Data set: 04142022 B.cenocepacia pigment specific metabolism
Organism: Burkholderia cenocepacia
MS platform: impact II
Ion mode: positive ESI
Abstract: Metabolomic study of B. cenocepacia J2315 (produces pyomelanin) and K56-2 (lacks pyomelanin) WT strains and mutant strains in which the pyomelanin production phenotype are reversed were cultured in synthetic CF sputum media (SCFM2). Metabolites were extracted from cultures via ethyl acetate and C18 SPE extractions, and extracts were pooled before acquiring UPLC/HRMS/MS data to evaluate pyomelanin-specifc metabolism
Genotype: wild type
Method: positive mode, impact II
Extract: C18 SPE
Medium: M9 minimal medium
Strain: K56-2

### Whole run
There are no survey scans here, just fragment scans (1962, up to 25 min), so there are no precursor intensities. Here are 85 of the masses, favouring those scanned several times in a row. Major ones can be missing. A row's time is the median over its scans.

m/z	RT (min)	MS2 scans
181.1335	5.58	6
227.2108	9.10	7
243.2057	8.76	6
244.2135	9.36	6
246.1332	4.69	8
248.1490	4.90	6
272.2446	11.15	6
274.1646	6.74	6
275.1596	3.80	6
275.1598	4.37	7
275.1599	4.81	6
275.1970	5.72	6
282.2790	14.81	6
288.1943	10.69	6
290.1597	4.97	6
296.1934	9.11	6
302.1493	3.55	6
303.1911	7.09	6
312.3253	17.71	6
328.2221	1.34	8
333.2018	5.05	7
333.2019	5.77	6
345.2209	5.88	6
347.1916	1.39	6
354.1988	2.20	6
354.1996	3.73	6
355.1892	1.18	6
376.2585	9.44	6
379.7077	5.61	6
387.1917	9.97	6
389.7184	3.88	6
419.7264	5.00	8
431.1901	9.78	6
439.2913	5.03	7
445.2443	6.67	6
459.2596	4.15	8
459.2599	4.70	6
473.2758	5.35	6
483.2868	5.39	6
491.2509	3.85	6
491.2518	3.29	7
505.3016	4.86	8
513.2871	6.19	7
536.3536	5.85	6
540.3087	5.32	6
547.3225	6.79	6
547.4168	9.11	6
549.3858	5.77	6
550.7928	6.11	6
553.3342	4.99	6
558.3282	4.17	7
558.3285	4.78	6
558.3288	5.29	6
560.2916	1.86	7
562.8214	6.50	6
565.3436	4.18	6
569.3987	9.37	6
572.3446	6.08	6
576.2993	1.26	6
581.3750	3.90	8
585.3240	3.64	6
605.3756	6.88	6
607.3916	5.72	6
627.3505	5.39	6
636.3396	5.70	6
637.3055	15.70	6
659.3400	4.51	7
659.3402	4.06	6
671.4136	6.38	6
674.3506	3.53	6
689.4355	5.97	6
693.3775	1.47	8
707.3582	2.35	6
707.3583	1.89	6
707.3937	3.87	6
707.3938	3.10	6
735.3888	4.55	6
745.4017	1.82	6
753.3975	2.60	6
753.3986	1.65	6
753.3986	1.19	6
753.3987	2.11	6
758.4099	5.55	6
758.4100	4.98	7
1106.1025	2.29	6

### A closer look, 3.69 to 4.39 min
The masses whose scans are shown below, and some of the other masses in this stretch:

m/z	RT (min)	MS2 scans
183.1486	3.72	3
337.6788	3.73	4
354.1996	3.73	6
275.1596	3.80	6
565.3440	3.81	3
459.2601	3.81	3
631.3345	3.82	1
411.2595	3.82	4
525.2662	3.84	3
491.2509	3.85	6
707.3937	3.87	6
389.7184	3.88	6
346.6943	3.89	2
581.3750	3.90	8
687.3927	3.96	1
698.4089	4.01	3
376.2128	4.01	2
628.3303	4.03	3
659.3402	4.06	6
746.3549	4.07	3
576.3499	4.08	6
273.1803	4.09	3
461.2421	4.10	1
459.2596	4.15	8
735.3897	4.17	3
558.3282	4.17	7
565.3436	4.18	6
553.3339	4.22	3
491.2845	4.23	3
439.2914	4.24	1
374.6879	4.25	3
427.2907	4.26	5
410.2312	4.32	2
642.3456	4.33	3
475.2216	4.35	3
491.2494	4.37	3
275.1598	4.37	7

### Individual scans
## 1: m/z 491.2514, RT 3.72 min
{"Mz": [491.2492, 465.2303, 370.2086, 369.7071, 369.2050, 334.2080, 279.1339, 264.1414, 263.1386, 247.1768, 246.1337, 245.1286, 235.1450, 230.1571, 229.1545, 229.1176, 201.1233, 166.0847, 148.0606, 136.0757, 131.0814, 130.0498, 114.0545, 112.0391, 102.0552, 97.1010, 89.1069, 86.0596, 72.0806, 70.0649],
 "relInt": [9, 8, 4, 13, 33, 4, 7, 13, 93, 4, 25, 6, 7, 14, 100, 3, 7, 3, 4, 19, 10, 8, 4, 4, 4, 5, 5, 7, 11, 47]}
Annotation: C24H35N4O7+; most likely C24H34N4O7 as [M+H]+. No structure assigned. (p = 0.85).
Possible structures for C24H34N4O7 [M+H]+ (probability): CC(C)C(NC(=O)C(N)CCC(=O)O)C(=O)N1CCCC1C(=O)NC(Cc1ccccc1)C(=O)O (in silico) (0.10); CCC(C)C(NC(=O)C(N)CC(=O)O)C(=O)N1CCCC1C(=O)NC(Cc1ccccc1)C(=O)O (0.05); CC(C)C(N)C(=O)NC(CCC(=O)O)C(=O)N1CCCC1C(=O)NC(Cc1ccccc1)C(=O)O (in silico) (0.04); none of these (0.81)
Peaks: 491.2492 C24H35N4O7+ precursor; 279.1339 C14H19N2O4+; 263.1386 C14H19N2O3+; 246.1337 C11H20NO5+; 245.1286 C14H17N2O2+; 235.1450 C13H19N2O2+; 229.1545 C11H21N2O3+; 201.1233 C9H17N2O3+; 136.0757 C8H10NO+; 130.0498 C5H8NO3+; 97.1010 C7H13+; 89.1069 C4H13N2+; 86.0596 C4H8NO+; 72.0806 C4H10N+; 70.0649 C4H8N+

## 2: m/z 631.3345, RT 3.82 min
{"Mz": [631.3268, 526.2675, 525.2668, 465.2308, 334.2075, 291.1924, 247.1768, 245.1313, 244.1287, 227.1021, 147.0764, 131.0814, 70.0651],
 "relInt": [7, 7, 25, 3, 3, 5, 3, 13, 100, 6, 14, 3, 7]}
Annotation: Small ions: 147.0764 C5H11N2O3+, 70.0651 C4H8N+.

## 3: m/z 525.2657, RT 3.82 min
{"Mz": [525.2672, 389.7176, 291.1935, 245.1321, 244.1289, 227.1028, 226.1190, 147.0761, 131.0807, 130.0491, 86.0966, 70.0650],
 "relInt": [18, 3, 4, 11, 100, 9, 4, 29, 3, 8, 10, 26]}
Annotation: C23H37N6O8+; most likely C23H36N6O8 as [M+H]+. No structure assigned. (p = 0.92).
Possible structures for C23H36N6O8 [M+H]+ (probability): CC(C)CC(NC(=O)CNC(=O)C1CCC(=O)N1)C(=O)N1CCCC1C(=O)NC(CCC(N)=O)C(=O)O (in silico) (0.09); CCC(C)C(NC(=O)CNC(=O)C1CCC(=O)N1)C(=O)N1CCCC1C(=O)NC(CCC(N)=O)C(=O)O (in silico) (0.04); none of these (0.87)
Peaks: 525.2672 C23H37N6O8+ precursor; 291.1935 C14H23N6O+; 244.1289 C10H18N3O4+; 147.0761 C5H11N2O3+; 130.0491 C5H8NO3+; 86.0966 C5H12N+; 70.0650 C4H8N+

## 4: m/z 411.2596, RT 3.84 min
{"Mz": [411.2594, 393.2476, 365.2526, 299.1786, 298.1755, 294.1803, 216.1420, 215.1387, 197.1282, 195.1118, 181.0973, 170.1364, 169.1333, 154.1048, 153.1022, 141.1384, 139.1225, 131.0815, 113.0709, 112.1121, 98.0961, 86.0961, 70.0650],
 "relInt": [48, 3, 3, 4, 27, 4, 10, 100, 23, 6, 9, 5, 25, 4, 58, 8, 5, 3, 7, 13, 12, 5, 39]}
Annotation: C20H35N4O5+; most likely C20H34N4O5 as [M+H]+. No structure assigned. (p = 0.97).
Peaks: 411.2594 C20H35N4O5+ precursor; 298.1755 C14H24N3O4+; 215.1387 C10H19N2O3+; 197.1282 C10H17N2O2+; 195.1118 C10H15N2O2+; 181.0973 C9H13N2O2+; 169.1333 C9H17N2O+; 153.1022 C8H13N2O+; 141.1384 C8H17N2+; 139.1225 C8H15N2+; 113.0709 C5H9N2O+; 112.1121 C7H14N+; 98.0961 C6H12N+; 86.0961 C5H12N+; 70.0650 C4H8N+

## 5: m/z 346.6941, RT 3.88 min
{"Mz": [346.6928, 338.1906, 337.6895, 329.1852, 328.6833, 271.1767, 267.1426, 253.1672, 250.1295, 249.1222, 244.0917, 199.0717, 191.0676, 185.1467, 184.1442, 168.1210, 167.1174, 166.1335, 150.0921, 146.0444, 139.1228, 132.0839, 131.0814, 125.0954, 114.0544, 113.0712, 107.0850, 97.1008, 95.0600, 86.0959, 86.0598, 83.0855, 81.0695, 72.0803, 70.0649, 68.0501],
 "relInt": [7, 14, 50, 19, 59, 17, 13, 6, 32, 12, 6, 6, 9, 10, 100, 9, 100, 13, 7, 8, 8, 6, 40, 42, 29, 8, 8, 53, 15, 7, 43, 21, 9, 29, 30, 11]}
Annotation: Losses from the precursor: H2O to 328.6833. Small ions: 139.1228 C8H15N2+, 114.0544 C5H8NO2+, 113.0712 C5H9N2O+, 107.0850 C8H11+, 97.1008 C7H13+, 95.0600 C5H7N2+, 86.0959 C5H12N+, 86.0598 C4H8NO+, 83.0855 C6H11+, 81.0695 C6H9+, 72.0803 C4H10N+, 70.0649 C4H8N+, 68.0501 C4H6N+. Often a marker: 70.0649 (proline immonium); isomers are possible.

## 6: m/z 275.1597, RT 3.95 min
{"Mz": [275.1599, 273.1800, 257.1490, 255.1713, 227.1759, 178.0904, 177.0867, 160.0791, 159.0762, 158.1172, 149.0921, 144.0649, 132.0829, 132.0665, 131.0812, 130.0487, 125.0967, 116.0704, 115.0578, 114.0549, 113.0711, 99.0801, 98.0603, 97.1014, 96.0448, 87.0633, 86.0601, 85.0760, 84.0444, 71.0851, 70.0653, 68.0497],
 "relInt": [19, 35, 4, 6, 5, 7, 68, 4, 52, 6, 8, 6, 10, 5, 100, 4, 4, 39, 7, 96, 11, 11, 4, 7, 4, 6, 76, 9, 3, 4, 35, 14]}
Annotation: C12H23N2O5+; most likely C12H22N2O5 as [M+H]+. No structure assigned. (p = 0.96).
Peaks: 275.1599 C12H23N2O5+ precursor; 257.1490 C12H21N2O4+ loss of H2O; 177.0867 C6H13N2O4+ loss of C6H10O; 159.0762 C6H11N2O3+; 158.1172 C8H16NO2+; 149.0921 C5H13N2O3+; 144.0649 C6H10NO3+; 132.0665 C5H10NO3+; 116.0704 C5H10NO2+; 114.0549 C5H8NO2+; 113.0711 C5H9N2O+; 99.0801 C6H11O+; 98.0603 C5H8NO+; 97.1014 C7H13+; 96.0448 C5H6NO+; 86.0601 C4H8NO+; 85.0760 C4H9N2+; 71.0851 C5H11+; 70.0653 C4H8N+; 68.0497 C4H6N+

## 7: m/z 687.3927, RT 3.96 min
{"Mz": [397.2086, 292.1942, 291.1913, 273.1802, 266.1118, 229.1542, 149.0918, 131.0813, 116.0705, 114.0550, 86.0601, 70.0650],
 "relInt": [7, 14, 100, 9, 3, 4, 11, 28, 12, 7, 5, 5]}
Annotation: Small ions: 149.0918 C5H13N2O3+, 116.0705 C5H10NO2+, 114.0550 C5H8NO2+.

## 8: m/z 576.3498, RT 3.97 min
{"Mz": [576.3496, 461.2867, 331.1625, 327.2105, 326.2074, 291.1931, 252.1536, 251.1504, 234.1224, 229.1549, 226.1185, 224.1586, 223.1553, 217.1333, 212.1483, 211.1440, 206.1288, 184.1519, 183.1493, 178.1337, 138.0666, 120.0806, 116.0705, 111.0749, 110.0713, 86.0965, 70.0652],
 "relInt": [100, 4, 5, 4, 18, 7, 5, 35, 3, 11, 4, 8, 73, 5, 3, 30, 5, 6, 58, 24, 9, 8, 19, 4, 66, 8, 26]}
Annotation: C28H46N7O6+; most likely C28H45N7O6 as [M+H]+. No structure assigned. (p = 0.98).
Peaks: 576.3496 C28H46N7O6+ precursor; 461.2867 C23H37N6O4+; 331.1625 C13H23N4O6+; 229.1549 C11H21N2O3+; 226.1185 C10H16N3O3+; 217.1333 C13H17N2O+; 211.1440 C11H19N2O2+; 206.1288 C11H16N3O+; 183.1493 C10H19N2O+; 178.1337 C10H16N3+; 138.0666 C6H8N3O+; 120.0806 C8H10N+; 116.0705 C5H10NO2+; 110.0713 C5H8N3+; 86.0965 C5H12N+; 70.0652 C4H8N+

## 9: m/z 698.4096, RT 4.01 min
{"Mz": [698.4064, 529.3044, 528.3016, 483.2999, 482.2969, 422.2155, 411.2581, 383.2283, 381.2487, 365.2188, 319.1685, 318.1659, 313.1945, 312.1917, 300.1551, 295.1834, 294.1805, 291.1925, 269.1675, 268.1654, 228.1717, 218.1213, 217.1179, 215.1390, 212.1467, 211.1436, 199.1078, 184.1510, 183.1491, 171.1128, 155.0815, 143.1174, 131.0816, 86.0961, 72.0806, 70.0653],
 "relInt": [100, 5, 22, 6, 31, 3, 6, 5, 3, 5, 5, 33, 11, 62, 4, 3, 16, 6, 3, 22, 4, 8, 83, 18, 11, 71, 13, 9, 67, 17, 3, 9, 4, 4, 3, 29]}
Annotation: C32H56N7O10+; most likely C32H55N7O10 as [M+H]+. No structure assigned. (p = 0.97).
Peaks: 698.4064 C32H56N7O10+ precursor; 294.1805 C15H24N3O3+; 268.1654 C13H22N3O3+; 228.1717 C11H22N3O2+; 217.1179 C9H17N2O4+; 215.1390 C10H19N2O3+; 211.1436 C11H19N2O2+; 199.1078 C9H15N2O3+; 183.1491 C10H19N2O+; 171.1128 C8H15N2O2+; 143.1174 C7H15N2O+; 86.0961 C5H12N+; 72.0806 C4H10N+; 70.0653 C4H8N+

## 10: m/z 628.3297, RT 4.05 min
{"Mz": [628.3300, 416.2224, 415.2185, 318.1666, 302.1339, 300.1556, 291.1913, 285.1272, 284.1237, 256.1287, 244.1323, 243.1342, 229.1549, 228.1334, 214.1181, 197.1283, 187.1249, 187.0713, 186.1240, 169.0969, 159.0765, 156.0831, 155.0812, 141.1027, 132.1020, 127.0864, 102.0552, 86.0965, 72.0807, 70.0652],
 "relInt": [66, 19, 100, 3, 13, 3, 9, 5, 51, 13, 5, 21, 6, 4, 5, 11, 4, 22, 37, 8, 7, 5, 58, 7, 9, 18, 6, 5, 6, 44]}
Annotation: C27H46N7O10+; most likely C27H45N7O10 as [M+H]+. No structure assigned. (p = 0.92). Class: Carboxylic acids and derivatives.
Peaks: 628.3300 C27H46N7O10+ precursor; 415.2185 C18H31N4O7+; 302.1339 C12H20N3O6+; 256.1287 C11H18N3O4+; 244.1323 C15H18NO2+; 229.1549 C11H21N2O3+; 214.1181 C9H16N3O3+; 197.1283 C10H17N2O2+; 187.0713 C7H11N2O4+; 186.1240 C8H16N3O2+; 169.0969 C8H13N2O2+; 159.0765 C6H11N2O3+; 155.0812 C7H11N2O2+; 141.1027 C7H13N2O+; 132.1020 C6H14NO2+; 127.0864 C6H11N2O+; 102.0552 C4H8NO2+; 86.0965 C5H12N+; 72.0807 C4H10N+; 70.0652 C4H8N+

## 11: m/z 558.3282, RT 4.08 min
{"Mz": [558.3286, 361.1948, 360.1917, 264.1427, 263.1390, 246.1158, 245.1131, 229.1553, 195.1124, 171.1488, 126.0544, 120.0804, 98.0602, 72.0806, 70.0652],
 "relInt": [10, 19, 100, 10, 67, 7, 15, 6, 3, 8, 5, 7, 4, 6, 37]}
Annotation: Likely CC(C)C(N)C(=O)NC(C(=O)N1CCCC1C(=O)N1CCCC1C(=O)NC(Cc1ccccc1)C(=O)O)C(C)C or a close isomer (C29H43N5O6, [M+H]+). (p = 0.79).
Peaks: 558.3286 C29H44N5O6+ precursor; 360.1917 C19H26N3O4+; 263.1390 C14H19N2O3+; 245.1131 C10H17N2O5+; 229.1553 C11H21N2O3+; 171.1488 C9H19N2O+; 126.0544 C6H8NO2+; 120.0804 C8H10N+; 72.0806 C4H10N+; 70.0652 C4H8N+

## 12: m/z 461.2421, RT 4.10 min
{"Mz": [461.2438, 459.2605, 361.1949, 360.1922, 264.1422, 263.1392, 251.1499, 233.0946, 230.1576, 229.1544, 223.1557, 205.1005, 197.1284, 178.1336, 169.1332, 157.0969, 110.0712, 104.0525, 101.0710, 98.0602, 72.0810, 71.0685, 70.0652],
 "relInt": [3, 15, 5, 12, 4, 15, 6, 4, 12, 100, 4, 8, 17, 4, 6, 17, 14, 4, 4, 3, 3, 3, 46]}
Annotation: C20H37N4O6S+; most likely C20H36N4O6S as [M+H]+. No structure assigned. (p = 0.96).
Possible structures for C20H36N4O6S [M+H]+ (probability): CCC(C)C(NC(=O)C1CCCN1C(=O)C(CCSC)NC(=O)C(N)C(C)O)C(=O)O (in silico) (0.11); CSCCC(NC(=O)C(N)C(C)O)C(=O)N1CCCC1C(=O)NC(CC(C)C)C(=O)O (in silico) (0.05); none of these (0.84)
Peaks: 461.2438 C20H37N4O6S+ precursor; 360.1922 C19H26N3O4+; 263.1392 C14H19N2O3+; 233.0946 C9H17N2O3S+; 229.1544 C11H21N2O3+; 197.1284 C10H17N2O2+; 169.1332 C9H17N2O+; 157.0969 C7H13N2O2+; 110.0712 C5H8N3+; 101.0710 C4H9N2O+; 70.0652 C4H8N+

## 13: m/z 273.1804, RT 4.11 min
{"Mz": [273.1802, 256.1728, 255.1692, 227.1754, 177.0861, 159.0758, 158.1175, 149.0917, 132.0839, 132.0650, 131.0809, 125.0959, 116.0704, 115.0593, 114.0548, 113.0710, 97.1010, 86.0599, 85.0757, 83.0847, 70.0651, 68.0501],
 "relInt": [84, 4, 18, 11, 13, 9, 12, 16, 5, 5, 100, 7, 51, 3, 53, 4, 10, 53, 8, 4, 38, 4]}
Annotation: The ion is C13H25N2O4+. (p = 0.96).
Peaks: 273.1802 C13H25N2O4+ precursor; 255.1692 C13H23N2O3+ loss of H2O; 227.1754 C12H23N2O2+ loss of CH2O2; 177.0861 C6H13N2O4+ loss of C7H12; 159.0758 C6H11N2O3+; 158.1175 C8H16NO2+; 149.0917 C5H13N2O3+; 132.0650 C5H10NO3+; 125.0959 C8H13O+; 116.0704 C5H10NO2+; 114.0548 C5H8NO2+; 97.1010 C7H13+; 86.0599 C4H8NO+; 85.0757 C4H9N2+; 70.0651 C4H8N+

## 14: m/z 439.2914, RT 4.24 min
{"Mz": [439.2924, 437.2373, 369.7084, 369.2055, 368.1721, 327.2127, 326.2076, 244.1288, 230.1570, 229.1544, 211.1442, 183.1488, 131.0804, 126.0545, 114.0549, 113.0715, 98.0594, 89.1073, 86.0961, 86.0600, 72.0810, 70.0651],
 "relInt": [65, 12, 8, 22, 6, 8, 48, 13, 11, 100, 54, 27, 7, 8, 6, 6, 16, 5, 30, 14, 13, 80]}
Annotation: C22H39N4O5+; most likely C22H38N4O5 as [M+H]+. No structure assigned. (p = 0.97).
Possible structures for C22H38N4O5 [M+H]+ (probability): CC(C)CC(N)C(=O)N1CCCC1C(=O)N1CCCC1C(=O)NC(CC(C)C)C(=O)O (0.04); CCC(C)C(NC(=O)C1CCCN1C(=O)C1CCCN1C(=O)C(N)CC(C)C)C(=O)O (in silico) (0.04); CCC(C)C(N)C(=O)N1CCCC1C(=O)N1CCCC1C(=O)NC(C(=O)O)C(C)CC (in silico) (0.03); CCC(C)C(N)C(=O)N1CCCC1C(=O)N1CCCC1C(=O)NC(CC(C)C)C(=O)O (in silico) (0.03); none of these (0.86)
Peaks: 439.2924 C22H39N4O5+ precursor; 326.2076 C16H28N3O4+; 244.1288 C10H18N3O4+; 229.1544 C11H21N2O3+; 211.1442 C11H19N2O2+; 183.1488 C10H19N2O+; 126.0545 C6H8NO2+; 114.0549 C5H8NO2+; 113.0715 C5H9N2O+; 98.0594 C5H8NO+; 89.1073 C4H13N2+; 86.0961 C5H12N+; 86.0600 C4H8NO+; 72.0810 C4H10N+; 70.0651 C4H8N+

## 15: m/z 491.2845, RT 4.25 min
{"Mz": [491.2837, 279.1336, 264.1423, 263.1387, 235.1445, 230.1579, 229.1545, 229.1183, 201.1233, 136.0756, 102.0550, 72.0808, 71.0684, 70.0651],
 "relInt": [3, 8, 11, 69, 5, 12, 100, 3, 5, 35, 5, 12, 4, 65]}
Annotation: C25H39N4O6+; most likely C25H38N4O6 as [M+H]+. No structure assigned. (p = 0.96).
Peaks: 491.2837 C25H39N4O6+ precursor; 279.1336 C14H19N2O4+; 263.1387 C14H19N2O3+; 235.1445 C13H19N2O2+; 229.1545 C11H21N2O3+; 201.1233 C9H17N2O3+; 136.0756 C8H10NO+; 102.0550 C4H8NO2+; 72.0808 C4H10N+; 70.0651 C4H8N+

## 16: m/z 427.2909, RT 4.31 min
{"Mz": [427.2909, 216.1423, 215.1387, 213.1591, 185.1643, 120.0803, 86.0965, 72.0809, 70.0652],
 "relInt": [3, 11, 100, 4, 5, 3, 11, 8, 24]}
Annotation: C21H39N4O5+; most likely C21H38N4O5 as [M+H]+. No structure assigned. (p = 0.99).
Possible structures for C21H38N4O5 [M+H]+ (probability): CC(C)CC(NC(=O)C(N)C(C)C)C(=O)N1CCCC1C(=O)NC(C(=O)O)C(C)C (0.15); CCC(C)C(NC(=O)C(N)C(C)C)C(=O)N1CCCC1C(=O)NC(C(=O)O)C(C)C (in silico) (0.07); none of these (0.78)
Peaks: 427.2909 C21H39N4O5+ precursor; 215.1387 C10H19N2O3+; 185.1643 C10H21N2O+; 86.0965 C5H12N+; 72.0809 C4H10N+; 70.0652 C4H8N+

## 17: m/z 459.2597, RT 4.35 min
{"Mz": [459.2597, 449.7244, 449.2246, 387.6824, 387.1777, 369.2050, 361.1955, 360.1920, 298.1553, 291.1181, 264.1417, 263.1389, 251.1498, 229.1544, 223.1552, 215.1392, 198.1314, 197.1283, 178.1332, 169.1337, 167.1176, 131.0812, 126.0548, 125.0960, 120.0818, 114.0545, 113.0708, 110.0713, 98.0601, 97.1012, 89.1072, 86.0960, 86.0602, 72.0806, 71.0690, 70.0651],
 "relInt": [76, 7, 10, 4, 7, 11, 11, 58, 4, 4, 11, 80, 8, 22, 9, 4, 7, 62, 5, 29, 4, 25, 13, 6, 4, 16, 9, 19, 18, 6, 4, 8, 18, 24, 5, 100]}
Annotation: C24H35N4O5+; most likely C24H34N4O5 as [M+H]+. No structure assigned. (p = 0.95).
Possible structures for C24H34N4O5 [M+H]+ (probability): CC(C)C(N)C(=O)N1CCCC1C(=O)N1CCCC1C(=O)NC(Cc1ccccc1)C(=O)O (in silico) (0.22); none of these (0.78)
Peaks: 459.2597 C24H35N4O5+ precursor; 360.1920 C19H26N3O4+ loss of C5H9NO; 298.1553 C17H20N3O2+; 263.1389 C14H19N2O3+; 251.1498 C12H19N4O2+; 229.1544 C11H21N2O3+; 197.1283 C10H17N2O2+; 178.1332 C10H16N3+; 169.1337 C9H17N2O+; 126.0548 C6H8NO2+; 125.0960 C8H13O+; 114.0545 C5H8NO2+; 113.0708 C5H9N2O+; 110.0713 C5H8N3+; 98.0601 C5H8NO+; 97.1012 C7H13+; 86.0960 C5H12N+; 86.0602 C4H8NO+; 72.0806 C4H10N+; 70.0651 C4H8N+

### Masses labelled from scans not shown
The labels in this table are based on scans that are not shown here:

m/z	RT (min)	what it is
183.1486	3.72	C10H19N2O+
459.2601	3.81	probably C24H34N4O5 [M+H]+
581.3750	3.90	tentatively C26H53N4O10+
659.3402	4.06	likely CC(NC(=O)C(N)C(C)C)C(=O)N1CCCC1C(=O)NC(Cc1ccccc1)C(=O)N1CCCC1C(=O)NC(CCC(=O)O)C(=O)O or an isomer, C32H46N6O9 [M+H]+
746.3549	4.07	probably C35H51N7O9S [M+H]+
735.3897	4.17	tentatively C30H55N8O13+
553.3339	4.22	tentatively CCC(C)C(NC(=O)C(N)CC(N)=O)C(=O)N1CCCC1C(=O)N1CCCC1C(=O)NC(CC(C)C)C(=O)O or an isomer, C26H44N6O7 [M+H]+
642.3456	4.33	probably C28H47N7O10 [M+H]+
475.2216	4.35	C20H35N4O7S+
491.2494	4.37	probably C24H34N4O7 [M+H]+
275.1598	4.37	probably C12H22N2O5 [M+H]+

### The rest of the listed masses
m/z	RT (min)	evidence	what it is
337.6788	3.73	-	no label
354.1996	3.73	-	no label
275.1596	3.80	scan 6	probably C12H22N2O5 [M+H]+
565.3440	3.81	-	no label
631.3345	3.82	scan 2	no label
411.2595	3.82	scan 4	probably C20H34N4O5 [M+H]+
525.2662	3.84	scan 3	probably C23H36N6O8 [M+H]+
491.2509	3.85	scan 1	probably C24H34N4O7 [M+H]+
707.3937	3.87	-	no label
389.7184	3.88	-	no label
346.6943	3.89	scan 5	no label
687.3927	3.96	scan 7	no label
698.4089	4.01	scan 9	probably C32H55N7O10 [M+H]+
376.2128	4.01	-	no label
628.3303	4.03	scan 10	probably C27H45N7O10 [M+H]+
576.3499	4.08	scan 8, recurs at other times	probably C28H45N7O6 [M+H]+ (perhaps background, or a peak's tail)
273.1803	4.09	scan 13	C13H25N2O4+
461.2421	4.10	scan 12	probably C20H36N4O6S [M+H]+
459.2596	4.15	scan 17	probably C24H34N4O5 [M+H]+
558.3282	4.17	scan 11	likely CC(C)C(N)C(=O)NC(C(=O)N1CCCC1C(=O)N1CCCC1C(=O)NC(Cc1ccccc1)C(=O)O)C(C)C or an isomer, C29H43N5O6 [M+H]+
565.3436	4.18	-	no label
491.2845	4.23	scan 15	probably C25H38N4O6 [M+H]+
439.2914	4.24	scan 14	probably C22H38N4O5 [M+H]+
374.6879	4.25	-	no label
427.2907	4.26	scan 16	probably C21H38N4O5 [M+H]+
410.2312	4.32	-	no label